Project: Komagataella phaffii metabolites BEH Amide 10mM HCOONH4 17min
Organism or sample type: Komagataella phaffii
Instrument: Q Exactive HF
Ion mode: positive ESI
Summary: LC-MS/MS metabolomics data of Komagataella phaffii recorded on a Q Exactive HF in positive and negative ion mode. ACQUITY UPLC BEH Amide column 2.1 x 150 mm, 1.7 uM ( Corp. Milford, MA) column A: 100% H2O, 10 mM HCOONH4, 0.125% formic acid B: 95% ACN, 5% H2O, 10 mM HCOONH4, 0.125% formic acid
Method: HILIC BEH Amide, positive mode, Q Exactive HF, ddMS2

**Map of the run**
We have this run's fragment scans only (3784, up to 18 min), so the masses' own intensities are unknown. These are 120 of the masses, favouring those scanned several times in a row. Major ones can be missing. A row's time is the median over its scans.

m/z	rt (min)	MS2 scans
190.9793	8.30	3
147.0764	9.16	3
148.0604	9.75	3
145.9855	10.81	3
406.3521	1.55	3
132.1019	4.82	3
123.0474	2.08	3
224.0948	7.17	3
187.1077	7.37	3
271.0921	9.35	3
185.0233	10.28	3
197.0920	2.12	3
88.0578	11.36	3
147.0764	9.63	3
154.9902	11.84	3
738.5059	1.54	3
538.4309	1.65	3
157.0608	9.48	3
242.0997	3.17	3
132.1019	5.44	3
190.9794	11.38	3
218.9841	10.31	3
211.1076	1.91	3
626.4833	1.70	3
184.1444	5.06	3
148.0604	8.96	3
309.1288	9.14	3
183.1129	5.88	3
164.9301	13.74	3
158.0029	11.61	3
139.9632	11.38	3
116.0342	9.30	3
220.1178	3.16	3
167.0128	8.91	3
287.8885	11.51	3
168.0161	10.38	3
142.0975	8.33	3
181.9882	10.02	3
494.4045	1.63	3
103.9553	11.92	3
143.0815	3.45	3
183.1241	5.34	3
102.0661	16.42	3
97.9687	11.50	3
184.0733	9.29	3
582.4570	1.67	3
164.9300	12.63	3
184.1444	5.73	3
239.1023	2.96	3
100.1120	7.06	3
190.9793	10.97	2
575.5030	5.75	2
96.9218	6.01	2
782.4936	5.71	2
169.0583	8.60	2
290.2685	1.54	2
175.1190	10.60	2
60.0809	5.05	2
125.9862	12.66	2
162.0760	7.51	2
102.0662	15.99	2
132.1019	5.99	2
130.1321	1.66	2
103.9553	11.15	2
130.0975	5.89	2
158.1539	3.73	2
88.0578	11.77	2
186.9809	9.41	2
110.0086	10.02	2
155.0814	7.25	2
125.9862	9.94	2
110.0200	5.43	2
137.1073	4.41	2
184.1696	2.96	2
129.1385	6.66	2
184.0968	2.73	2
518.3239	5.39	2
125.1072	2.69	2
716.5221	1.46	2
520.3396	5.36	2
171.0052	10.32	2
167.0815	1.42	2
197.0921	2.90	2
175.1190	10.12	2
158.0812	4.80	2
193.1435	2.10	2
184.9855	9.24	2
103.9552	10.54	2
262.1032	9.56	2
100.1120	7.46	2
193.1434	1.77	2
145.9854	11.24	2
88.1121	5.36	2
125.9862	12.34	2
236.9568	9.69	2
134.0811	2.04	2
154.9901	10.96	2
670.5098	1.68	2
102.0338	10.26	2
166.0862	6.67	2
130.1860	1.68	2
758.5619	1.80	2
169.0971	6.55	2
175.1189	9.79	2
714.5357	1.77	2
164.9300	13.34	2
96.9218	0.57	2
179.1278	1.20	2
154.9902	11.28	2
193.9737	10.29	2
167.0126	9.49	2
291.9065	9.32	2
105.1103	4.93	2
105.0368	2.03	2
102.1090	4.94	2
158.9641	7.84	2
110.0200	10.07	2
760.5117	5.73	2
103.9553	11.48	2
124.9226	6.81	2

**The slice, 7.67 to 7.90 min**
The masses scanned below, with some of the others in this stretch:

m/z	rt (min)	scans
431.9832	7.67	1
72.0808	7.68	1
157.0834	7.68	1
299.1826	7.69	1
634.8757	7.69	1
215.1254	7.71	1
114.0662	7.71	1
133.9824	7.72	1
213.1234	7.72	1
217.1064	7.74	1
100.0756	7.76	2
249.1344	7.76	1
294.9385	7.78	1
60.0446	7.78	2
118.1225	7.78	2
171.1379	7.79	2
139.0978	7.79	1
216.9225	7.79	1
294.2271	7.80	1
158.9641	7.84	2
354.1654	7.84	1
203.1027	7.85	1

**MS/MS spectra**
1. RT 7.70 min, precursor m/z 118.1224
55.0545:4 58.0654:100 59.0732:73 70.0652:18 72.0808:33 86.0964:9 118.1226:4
Composition C6H16NO+; not identified further. (p = 1.00).
Peaks: 118.1226 C6H16NO+ precursor | 86.0964 C5H12N+ | 72.0808 C4H10N+ | 70.0652 C4H8N+ | 58.0654 C3H8N+

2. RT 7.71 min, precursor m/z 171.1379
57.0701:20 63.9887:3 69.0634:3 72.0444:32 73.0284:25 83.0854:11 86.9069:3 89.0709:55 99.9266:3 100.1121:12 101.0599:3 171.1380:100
Likely formula C10H18O2 ([M+H]+, ion C10H19O2+).

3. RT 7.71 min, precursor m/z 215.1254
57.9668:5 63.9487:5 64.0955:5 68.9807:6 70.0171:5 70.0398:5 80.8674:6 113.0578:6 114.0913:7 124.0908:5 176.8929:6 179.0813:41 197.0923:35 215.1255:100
By mass alone: 70.0398 C2H4N3+.

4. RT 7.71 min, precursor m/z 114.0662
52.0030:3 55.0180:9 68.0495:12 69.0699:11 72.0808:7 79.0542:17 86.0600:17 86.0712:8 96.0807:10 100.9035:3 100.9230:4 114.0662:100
Likely formula C4H7N3O ([M+H]+, ion C4H8N3O+).

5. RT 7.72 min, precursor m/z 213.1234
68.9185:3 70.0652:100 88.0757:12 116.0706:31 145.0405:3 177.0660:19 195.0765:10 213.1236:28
[M+H]+ of C10H16N2O3; probably Pro-Pro, O=C(O)C1CCCN1C(=O)C1CCCN1 or a near isomer. (p = 0.72). Class: Carboxylic acids and derivatives.
Peaks: 213.1236 C10H17N2O3+ precursor | 116.0706 C5H10NO2+ | 88.0757 C4H10NO+ | 70.0652 C4H8N+

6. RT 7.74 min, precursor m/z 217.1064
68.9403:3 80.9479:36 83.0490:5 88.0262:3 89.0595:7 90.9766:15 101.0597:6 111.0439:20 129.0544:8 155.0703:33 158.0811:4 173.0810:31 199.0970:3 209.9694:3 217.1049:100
By mass alone: 173.0810 C8H13O4+, 158.0811 C7H12NO3+, 155.0703 C8H11O3+, 129.0544 C6H9O3+, 111.0439 C6H7O2+, 101.0597 C5H9O2+, 89.0595 C4H9O2+, 83.0490 C5H7O+. Commonly read as 89.0595 (polyethylene glycol unit), though other structures fit.

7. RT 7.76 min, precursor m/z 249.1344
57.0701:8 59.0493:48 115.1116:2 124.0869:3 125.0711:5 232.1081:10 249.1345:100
Level 4: C12H16N4O2 | [M+H]+.
Peaks: 249.1345 C12H17N4O2+ precursor | 232.1081 C12H14N3O2+ | 125.0711 C6H9N2O+ | 124.0869 C6H10N3+ | 59.0493 C3H7O+ | 57.0701 C4H9+

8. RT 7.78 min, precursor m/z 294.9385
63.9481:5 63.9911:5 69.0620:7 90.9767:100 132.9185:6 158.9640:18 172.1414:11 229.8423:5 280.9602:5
Reads as salt cluster ion. (p = 0.65)

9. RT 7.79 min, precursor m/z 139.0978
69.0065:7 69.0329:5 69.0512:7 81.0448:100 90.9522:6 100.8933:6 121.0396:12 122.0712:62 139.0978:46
Composition C6H11N4+; not identified further. (p = 1.00).
Peaks: 139.0978 C6H11N4+ precursor | 122.0712 C6H8N3+ | 81.0448 C4H5N2+

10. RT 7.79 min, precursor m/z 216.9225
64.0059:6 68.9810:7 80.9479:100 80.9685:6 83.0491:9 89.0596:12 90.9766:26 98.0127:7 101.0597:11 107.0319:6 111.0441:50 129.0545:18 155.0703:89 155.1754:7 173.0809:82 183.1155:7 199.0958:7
Reads as salt cluster ion (C2H2O4ClNa4+). (p = 0.97)

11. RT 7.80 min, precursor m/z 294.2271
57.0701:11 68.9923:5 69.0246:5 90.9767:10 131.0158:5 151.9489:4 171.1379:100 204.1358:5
Likely formula C14H28O5 ([M+NH4]+, ion C14H32NO5+). Much of the strong signal is not assigned to this ion.

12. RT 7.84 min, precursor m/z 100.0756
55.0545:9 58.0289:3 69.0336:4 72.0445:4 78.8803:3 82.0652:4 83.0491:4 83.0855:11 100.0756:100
Composition C5H10NO+; not identified further. (p = 1.00).
Peaks: 100.0756 C5H10NO+ precursor | 83.0491 C5H7O+ | 82.0652 C5H8N+ | 72.0445 C3H6NO+ | 69.0336 C4H5O+ | 58.0289 C2H4NO+ | 55.0545 C4H7+

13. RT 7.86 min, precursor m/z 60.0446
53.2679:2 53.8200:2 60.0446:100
Composition C2H6NO+; not identified further. May be an in-source fragment.

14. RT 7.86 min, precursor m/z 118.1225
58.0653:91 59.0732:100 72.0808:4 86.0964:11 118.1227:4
Likely formula C6H15NO ([M+H]+, ion C6H16NO+). (p = 0.79).
Peaks: 118.1227 C6H16NO+ precursor | 86.0964 C5H12N+ | 58.0653 C3H8N+
Possible structures for C6H16NO [M]+ (probability): 2-methylcholine, CC(O)C[N+](C)(C)C: 12% | 3-hydroxypropyl(trimethyl)azanium, C[N+](C)(C)CCCO: 4% | none of these: 84%

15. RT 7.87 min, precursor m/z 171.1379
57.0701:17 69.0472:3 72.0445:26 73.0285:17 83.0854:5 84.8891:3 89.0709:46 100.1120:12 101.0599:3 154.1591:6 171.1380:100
Likely formula C10H18O2 ([M+H]+, ion C10H19O2+).

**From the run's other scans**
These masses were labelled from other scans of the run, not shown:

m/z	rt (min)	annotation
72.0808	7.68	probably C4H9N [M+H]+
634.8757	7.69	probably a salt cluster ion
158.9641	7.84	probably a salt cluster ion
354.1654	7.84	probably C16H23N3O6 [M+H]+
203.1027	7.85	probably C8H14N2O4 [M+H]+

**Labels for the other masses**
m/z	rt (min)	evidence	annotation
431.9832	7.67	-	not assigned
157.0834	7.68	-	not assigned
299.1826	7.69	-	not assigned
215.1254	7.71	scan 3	not assigned
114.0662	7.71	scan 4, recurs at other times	probably C4H7N3O [M+H]+ (perhaps background, or a peak's tail)
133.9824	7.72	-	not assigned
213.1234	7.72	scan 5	likely Pro-Pro or an isomer, C10H16N2O3 [M+H]+
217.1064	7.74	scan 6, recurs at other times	not assigned (perhaps background, or a peak's tail)
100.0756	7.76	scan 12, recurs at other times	C5H10NO+ (perhaps background, or a peak's tail)
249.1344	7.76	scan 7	probably C12H16N4O2 [M+H]+
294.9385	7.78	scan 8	probably a salt cluster ion
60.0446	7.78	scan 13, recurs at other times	probably C2H6NO+ (perhaps background, or a peak's tail)
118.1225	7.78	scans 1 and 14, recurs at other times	probably C6H15NO [M+H]+ (perhaps background, or a peak's tail)
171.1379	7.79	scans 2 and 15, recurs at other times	probably C10H18O2 [M+H]+ (perhaps background, or a peak's tail)
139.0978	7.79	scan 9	C6H11N4+
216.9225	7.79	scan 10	probably a salt cluster ion
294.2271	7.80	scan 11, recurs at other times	probably C14H28O5 [M+NH4]+ (the spectrum may be mixed) (perhaps background, or a peak's tail)